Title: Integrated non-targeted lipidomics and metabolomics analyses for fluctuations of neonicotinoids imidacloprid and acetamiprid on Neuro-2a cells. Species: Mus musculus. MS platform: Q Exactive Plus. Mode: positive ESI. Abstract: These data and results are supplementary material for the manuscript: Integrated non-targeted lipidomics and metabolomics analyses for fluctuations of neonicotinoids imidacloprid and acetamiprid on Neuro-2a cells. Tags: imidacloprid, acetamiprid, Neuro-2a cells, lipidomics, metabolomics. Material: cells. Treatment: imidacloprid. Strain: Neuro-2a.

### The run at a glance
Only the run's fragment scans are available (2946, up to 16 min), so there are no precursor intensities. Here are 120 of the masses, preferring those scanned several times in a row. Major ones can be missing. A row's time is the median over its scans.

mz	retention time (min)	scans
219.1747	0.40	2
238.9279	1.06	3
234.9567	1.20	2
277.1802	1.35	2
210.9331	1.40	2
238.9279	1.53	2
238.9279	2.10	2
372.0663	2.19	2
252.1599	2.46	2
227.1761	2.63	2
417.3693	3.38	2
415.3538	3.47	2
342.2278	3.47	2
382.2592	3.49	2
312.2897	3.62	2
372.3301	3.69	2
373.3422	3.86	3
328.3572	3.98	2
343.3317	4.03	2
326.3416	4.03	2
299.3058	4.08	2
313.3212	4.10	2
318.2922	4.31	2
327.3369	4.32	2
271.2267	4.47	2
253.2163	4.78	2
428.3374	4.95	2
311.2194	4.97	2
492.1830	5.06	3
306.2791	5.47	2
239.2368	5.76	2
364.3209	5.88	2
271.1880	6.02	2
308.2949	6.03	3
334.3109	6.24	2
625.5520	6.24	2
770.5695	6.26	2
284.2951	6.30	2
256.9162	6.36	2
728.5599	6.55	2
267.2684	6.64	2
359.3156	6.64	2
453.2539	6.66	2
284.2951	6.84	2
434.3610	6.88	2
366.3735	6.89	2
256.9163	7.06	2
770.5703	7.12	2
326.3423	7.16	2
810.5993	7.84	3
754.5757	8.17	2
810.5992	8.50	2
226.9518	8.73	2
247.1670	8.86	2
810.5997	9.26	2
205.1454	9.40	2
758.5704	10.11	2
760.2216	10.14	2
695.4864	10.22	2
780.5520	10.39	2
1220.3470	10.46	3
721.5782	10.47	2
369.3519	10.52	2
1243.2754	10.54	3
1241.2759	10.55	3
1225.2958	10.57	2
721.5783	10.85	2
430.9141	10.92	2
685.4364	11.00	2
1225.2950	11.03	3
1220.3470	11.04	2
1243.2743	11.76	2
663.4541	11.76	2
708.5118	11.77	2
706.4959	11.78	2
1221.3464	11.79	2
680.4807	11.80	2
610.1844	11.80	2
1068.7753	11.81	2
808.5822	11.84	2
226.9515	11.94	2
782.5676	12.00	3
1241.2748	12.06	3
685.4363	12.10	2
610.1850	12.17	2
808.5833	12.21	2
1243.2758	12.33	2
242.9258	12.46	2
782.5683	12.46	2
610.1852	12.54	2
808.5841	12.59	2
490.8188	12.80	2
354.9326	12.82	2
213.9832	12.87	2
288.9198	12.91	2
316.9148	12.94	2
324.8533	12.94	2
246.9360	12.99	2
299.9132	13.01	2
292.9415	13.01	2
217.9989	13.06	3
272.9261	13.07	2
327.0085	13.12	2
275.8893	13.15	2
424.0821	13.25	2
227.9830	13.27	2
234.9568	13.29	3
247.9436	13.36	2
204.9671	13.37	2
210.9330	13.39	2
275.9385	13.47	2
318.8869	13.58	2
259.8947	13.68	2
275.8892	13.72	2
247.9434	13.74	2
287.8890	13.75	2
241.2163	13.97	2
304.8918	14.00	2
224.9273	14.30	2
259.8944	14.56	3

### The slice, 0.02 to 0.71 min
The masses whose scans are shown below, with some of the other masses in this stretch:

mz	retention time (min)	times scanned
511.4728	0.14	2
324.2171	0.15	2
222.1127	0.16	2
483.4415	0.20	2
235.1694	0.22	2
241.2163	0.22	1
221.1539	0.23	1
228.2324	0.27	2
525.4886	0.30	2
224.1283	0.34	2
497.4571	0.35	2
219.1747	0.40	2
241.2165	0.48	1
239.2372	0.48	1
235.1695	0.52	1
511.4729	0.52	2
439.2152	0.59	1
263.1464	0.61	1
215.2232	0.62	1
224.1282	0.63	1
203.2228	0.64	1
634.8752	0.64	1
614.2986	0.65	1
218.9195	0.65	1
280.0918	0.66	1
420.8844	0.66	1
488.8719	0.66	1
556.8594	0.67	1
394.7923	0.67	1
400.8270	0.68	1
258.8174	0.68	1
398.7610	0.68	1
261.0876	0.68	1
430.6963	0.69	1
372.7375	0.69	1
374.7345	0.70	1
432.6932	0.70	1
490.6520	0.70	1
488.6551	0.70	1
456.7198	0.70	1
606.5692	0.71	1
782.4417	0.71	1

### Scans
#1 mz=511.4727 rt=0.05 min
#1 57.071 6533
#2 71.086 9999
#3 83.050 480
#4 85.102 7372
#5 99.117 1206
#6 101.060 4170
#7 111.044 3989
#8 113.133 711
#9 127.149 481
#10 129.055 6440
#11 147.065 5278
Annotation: Ion formula C32H63O4+; adduct and structure open. Estimated probability 0.98. Likely class: Fatty Acyls.
Peak assignments: 57.071 C4H9+; 71.086 C5H11+; 83.050 C5H7O+; 85.102 C6H13+; 99.117 C7H15+; 101.060 C5H9O2+; 111.044 C6H7O2+; 113.133 C8H17+; 127.149 C9H19+; 129.055 C6H9O3+; 147.065 C6H11O4+

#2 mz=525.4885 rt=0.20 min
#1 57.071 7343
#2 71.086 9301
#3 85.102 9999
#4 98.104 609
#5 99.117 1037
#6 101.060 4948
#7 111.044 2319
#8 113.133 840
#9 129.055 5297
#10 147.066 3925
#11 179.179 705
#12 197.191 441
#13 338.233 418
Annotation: Ion formula probably C33H65O4+. Estimated probability 0.79. Likely class: Fatty Acyls.
Peak assignments: 57.071 C4H9+; 71.086 C5H11+; 85.102 C6H13+; 99.117 C7H15+; 101.060 C5H9O2+; 111.044 C6H7O2+; 113.133 C8H17+; 129.055 C6H9O3+; 147.066 C6H11O4+; 179.179 C13H23+; 197.191 C13H25O+

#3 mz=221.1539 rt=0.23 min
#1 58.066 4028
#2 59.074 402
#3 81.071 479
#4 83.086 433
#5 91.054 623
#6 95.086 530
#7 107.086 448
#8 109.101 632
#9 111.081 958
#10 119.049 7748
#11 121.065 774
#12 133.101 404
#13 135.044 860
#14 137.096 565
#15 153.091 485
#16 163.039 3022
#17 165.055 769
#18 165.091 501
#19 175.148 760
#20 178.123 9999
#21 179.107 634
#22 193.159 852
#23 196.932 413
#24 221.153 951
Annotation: C14H21O2+; most likely C14H20O2 as [M+H]+. No structure assigned. Much of the strong signal is not assigned to this ion.

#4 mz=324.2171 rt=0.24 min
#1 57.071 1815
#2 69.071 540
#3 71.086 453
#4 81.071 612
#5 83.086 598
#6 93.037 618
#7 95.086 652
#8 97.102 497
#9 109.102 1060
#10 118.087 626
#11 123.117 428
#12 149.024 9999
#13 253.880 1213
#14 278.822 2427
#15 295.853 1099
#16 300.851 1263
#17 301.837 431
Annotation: C18H30NO4+; most likely C18H26O4 as [M+NH4]+. No structure assigned. Estimated probability 0.93. Likely class: Benzene and substituted derivatives.
Peak assignments: 57.071 C4H9+; 69.071 C5H9+; 71.086 C5H11+; 81.071 C6H9+; 83.086 C6H11+; 95.086 C7H11+; 97.102 C7H13+; 109.102 C8H13+; 123.117 C9H15+; 149.024 C8H5O3+
Candidates for C18H26O4 [M+NH4]+, with the chance of each: Decyl hydrogen phthalate, CCCCCCCCCCOC(=O)c1ccccc1C(=O)O 0.06; Dipentyl phthalate, CCCCCOC(=O)c1ccccc1C(=O)OCCCCC 0.05; Monoisodecyl phthalate, CC(C)CCCCCCCOC(=O)c1ccccc1C(=O)O 0.03; something else 0.86

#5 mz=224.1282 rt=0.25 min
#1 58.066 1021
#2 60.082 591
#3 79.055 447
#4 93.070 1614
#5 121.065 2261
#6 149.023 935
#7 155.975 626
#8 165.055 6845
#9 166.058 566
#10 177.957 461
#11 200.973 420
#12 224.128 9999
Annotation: Ion formula C12H18NO3+; adduct and structure open. Estimated probability 1.00.
Peak assignments: 58.066 C3H8N+; 60.082 C3H10N+; 79.055 C6H7+; 93.070 C7H9+; 121.065 C8H9O+; 165.055 C9H9O3+ loss of C3H9N; 224.128 C12H18NO3+ precursor

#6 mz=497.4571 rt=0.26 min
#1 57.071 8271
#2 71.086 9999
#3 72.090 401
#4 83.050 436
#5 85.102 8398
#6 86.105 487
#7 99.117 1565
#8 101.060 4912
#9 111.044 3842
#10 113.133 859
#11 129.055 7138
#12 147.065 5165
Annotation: Best formula C31H60O4 as [M+H]+; not identified further.
Peak assignments: 57.071 C4H9+; 71.086 C5H11+; 83.050 C5H7O+; 85.102 C6H13+; 99.117 C7H15+; 101.060 C5H9O2+; 111.044 C6H7O2+; 113.133 C8H17+; 129.055 C6H9O3+; 147.065 C6H11O4+

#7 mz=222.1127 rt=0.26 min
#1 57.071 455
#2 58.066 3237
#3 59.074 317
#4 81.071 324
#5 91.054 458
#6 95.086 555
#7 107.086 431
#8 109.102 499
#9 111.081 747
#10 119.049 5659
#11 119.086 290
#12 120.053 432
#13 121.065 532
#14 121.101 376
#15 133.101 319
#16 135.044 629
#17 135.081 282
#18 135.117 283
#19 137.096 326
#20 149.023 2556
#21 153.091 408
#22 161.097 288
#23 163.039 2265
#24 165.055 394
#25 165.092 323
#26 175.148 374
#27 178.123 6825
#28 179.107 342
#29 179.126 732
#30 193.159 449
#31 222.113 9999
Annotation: Ion formula C12H16NO3+; adduct and structure open. Estimated probability 1.00.
Peak assignments: 57.071 C4H9+; 58.066 C3H8N+; 81.071 C6H9+; 91.054 C7H7+; 95.086 C7H11+; 107.086 C8H11+; 109.102 C8H13+; 111.081 C7H11O+; 119.049 C8H7O+; 119.086 C9H11+; 121.065 C8H9O+; 121.101 C9H13+; 133.101 C10H13+ loss of C2H3NO3; 135.044 C8H7O2+ loss of C4H9NO; 135.081 C9H11O+ loss of C3H5NO2; 135.117 C10H15+ loss of C2HNO3; 137.096 C9H13O+ loss of C3H3NO2; 149.023 C8H5O3+ loss of C4H11N; 153.091 C9H13O2+ loss of C3H3NO; 161.097 C11H13O+ loss of CH3NO2; 163.039 C9H7O3+ loss of C3H9N; 165.055 C9H9O3+ loss of C3H7N; 165.092 C10H13O2+ loss of C2H3NO; 178.123 C11H16NO+ loss of CO2; 179.107 C11H15O2+ loss of HNCO; 222.113 C12H16NO3+ precursor

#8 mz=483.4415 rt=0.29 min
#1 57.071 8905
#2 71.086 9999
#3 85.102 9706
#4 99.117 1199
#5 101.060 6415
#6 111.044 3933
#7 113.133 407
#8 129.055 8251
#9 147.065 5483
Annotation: Ion formula C30H59O4+; adduct and structure open. Estimated probability 0.98. Likely class: Fatty Acyls.
Peak assignments: 57.071 C4H9+; 71.086 C5H11+; 85.102 C6H13+; 99.117 C7H15+; 101.060 C5H9O2+; 111.044 C6H7O2+; 113.133 C8H17+; 129.055 C6H9O3+; 147.065 C6H11O4+

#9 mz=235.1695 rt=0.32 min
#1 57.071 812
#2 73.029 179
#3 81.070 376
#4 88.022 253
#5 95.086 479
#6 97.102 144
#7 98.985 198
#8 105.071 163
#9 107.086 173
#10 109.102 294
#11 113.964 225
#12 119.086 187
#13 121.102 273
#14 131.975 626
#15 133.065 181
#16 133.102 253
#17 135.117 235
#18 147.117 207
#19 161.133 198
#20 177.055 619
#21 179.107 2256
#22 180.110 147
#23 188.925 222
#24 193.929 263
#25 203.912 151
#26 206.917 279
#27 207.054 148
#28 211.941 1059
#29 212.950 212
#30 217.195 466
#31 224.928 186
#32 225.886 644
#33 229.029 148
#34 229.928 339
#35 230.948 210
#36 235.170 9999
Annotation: Ion formula C15H23O2+; adduct and structure open. Estimated probability 0.97.
Peak assignments: 57.071 C4H9+; 73.029 C3H5O2+; 81.070 C6H9+; 95.086 C7H11+; 97.102 C7H13+; 105.071 C8H9+; 107.086 C8H11+; 109.102 C8H13+; 119.086 C9H11+; 121.102 C9H13+; 133.065 C9H9O+; 133.102 C10H13+; 135.117 C10H15+; 147.117 C11H15+ loss of C4H8O2; 161.133 C12H17+ loss of C3H6O2; 179.107 C11H15O2+ loss of C4H8; 235.170 C15H23O2+ precursor

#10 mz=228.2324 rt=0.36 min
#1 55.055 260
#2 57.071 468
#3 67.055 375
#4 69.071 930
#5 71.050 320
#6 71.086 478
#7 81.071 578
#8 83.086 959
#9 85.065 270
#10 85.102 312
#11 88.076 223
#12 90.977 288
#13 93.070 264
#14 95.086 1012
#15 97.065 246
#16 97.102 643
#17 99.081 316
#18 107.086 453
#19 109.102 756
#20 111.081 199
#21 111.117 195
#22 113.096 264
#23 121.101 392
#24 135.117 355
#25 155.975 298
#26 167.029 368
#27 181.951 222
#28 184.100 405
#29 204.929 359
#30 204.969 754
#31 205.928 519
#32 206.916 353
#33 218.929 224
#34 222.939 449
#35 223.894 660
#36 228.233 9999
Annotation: Ion formula C14H30NO+; adduct and structure open. Estimated probability 0.96.
Peak assignments: 55.055 C4H7+; 57.071 C4H9+; 67.055 C5H7+; 69.071 C5H9+; 71.050 C4H7O+; 71.086 C5H11+; 81.071 C6H9+; 83.086 C6H11+; 85.065 C5H9O+; 85.102 C6H13+; 93.070 C7H9+; 95.086 C7H11+; 97.065 C6H9O+; 97.102 C7H13+; 99.081 C6H11O+; 107.086 C8H11+; 109.102 C8H13+; 111.081 C7H11O+; 111.117 C8H15+; 113.096 C7H13O+; 121.101 C9H13+; 228.233 C14H30NO+ precursor

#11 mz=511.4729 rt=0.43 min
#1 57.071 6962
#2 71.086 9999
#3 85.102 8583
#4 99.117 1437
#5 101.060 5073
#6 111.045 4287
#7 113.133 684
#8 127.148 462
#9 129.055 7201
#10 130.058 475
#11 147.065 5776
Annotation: Ion formula C32H63O4+; adduct and structure open. Estimated probability 0.98. Likely class: Fatty Acyls.
Peak assignments: 57.071 C4H9+; 71.086 C5H11+; 85.102 C6H13+; 99.117 C7H15+; 101.060 C5H9O2+; 111.045 C6H7O2+; 113.133 C8H17+; 127.148 C9H19+; 129.055 C6H9O3+; 147.065 C6H11O4+

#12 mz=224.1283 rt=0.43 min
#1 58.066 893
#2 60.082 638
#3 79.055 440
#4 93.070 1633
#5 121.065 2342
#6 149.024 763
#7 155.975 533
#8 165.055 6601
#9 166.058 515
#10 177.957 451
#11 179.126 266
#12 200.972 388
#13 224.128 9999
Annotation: Ion formula C12H18NO3+; adduct and structure open. Estimated probability 1.00.
Peak assignments: 58.066 C3H8N+; 60.082 C3H10N+; 79.055 C6H7+; 93.070 C7H9+; 121.065 C8H9O+; 165.055 C9H9O3+ loss of C3H9N; 224.128 C12H18NO3+ precursor

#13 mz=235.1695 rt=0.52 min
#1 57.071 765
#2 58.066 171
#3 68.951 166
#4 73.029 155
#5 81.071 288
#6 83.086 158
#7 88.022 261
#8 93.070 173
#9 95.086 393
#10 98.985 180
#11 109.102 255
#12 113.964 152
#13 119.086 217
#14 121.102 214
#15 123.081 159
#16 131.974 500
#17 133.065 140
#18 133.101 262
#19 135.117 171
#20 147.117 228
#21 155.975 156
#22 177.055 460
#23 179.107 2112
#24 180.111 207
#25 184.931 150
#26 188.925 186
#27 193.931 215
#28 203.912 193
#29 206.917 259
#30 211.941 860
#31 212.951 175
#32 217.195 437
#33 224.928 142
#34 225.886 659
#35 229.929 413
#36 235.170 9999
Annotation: Ion formula C15H23O2+; adduct and structure open. Estimated probability 0.99.
Peak assignments: 57.071 C4H9+; 73.029 C3H5O2+; 81.071 C6H9+; 83.086 C6H11+; 93.070 C7H9+; 95.086 C7H11+; 109.102 C8H13+; 119.086 C9H11+; 121.102 C9H13+; 123.081 C8H11O+; 133.065 C9H9O+; 133.101 C10H13+; 135.117 C10H15+; 147.117 C11H15+ loss of C4H8O2; 179.107 C11H15O2+ loss of C4H8; 235.170 C15H23O2+ precursor

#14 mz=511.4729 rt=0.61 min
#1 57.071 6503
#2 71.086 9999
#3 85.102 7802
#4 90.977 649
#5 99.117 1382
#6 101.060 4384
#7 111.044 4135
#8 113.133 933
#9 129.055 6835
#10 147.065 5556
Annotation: Ion formula C32H63O4+; adduct and structure open. Estimated probability 0.98. Likely class: Fatty Acyls.
Peak assignments: 57.071 C4H9+; 71.086 C5H11+; 85.102 C6H13+; 99.117 C7H15+; 101.060 C5H9O2+; 111.044 C6H7O2+; 113.133 C8H17+; 129.055 C6H9O3+; 147.065 C6H11O4+

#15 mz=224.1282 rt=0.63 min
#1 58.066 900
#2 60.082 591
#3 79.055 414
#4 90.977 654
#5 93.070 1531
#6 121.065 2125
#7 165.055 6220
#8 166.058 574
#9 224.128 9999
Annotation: Ion formula C12H18NO3+; adduct and structure open. Estimated probability 1.00.
Peak assignments: 58.066 C3H8N+; 60.082 C3H10N+; 79.055 C6H7+; 93.070 C7H9+; 121.065 C8H9O+; 165.055 C9H9O3+ loss of C3H9N; 224.128 C12H18NO3+ precursor
Candidates for C12H18NO3 [M]+, with the chance of each: tyrosine betaine, C[N+](C)(C)C(Cc1ccc(O)cc1)C(=O)O 0.10; C[N+](C)(C)CC(OC(=O)O)c1ccccc1 (in silico) 0.05; something else 0.85

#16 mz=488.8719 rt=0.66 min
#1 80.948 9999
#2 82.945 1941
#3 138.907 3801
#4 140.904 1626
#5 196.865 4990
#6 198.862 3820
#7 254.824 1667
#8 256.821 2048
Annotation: Likely inorganic or metal-containing ion. Estimated probability 0.80.

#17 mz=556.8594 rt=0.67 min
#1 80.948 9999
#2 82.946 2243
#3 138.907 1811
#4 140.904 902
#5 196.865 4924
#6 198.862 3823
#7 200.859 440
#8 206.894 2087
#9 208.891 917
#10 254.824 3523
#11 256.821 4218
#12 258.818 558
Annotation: Likely inorganic or metal-containing ion. Estimated probability 0.80.

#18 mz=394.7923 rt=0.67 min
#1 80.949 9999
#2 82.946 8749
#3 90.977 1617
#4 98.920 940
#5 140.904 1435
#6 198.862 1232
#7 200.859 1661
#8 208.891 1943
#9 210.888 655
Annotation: Likely inorganic or metal-containing ion. Estimated probability 0.80.

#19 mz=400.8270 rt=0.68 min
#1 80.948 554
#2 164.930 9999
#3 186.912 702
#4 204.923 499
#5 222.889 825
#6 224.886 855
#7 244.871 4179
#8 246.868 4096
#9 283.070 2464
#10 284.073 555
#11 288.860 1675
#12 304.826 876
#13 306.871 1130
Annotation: Likely inorganic or metal-containing ion. Estimated probability 0.80.

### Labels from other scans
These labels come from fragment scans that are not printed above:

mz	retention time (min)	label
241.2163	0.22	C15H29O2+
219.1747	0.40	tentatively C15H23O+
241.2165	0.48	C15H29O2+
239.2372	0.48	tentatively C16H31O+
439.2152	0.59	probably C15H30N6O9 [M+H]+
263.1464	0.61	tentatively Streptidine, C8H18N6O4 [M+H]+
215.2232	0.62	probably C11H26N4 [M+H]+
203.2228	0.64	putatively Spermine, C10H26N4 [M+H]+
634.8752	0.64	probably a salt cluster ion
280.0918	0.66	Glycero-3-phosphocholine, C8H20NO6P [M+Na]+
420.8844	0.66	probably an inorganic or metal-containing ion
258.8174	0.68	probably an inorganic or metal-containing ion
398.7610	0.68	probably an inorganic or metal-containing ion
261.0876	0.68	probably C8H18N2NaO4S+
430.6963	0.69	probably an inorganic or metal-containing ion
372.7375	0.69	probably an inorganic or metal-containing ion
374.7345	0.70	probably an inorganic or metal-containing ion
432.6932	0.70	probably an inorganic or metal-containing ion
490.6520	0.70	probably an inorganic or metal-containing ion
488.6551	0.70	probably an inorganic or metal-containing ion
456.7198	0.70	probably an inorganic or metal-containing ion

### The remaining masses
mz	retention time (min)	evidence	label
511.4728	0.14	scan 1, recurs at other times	C32H63O4+ (perhaps background, or a peak's tail)
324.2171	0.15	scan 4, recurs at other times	probably C18H26O4 [M+NH4]+ (perhaps background, or a peak's tail)
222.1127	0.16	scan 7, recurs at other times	C12H16NO3+ (perhaps background, or a peak's tail)
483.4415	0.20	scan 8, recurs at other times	C30H59O4+ (perhaps background, or a peak's tail)
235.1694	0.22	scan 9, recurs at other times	C15H23O2+ (perhaps background, or a peak's tail)
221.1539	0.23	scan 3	probably C14H20O2 [M+H]+ (the spectrum may be mixed)
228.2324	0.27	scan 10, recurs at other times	C14H30NO+ (perhaps background, or a peak's tail)
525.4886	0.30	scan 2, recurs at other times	tentatively C33H65O4+ (perhaps background, or a peak's tail)
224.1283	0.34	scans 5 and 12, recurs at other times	C12H18NO3+ (perhaps background, or a peak's tail)
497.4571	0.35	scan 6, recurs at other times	probably C31H60O4 [M+H]+ (perhaps background, or a peak's tail)
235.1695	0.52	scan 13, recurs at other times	C15H23O2+ (perhaps background, or a peak's tail)
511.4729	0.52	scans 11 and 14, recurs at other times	C32H63O4+ (perhaps background, or a peak's tail)
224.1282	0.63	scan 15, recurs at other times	C12H18NO3+ (perhaps background, or a peak's tail)
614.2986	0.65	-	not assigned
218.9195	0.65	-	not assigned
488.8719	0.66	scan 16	probably an inorganic or metal-containing ion
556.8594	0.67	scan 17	probably an inorganic or metal-containing ion
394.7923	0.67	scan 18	probably an inorganic or metal-containing ion
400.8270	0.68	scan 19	probably an inorganic or metal-containing ion
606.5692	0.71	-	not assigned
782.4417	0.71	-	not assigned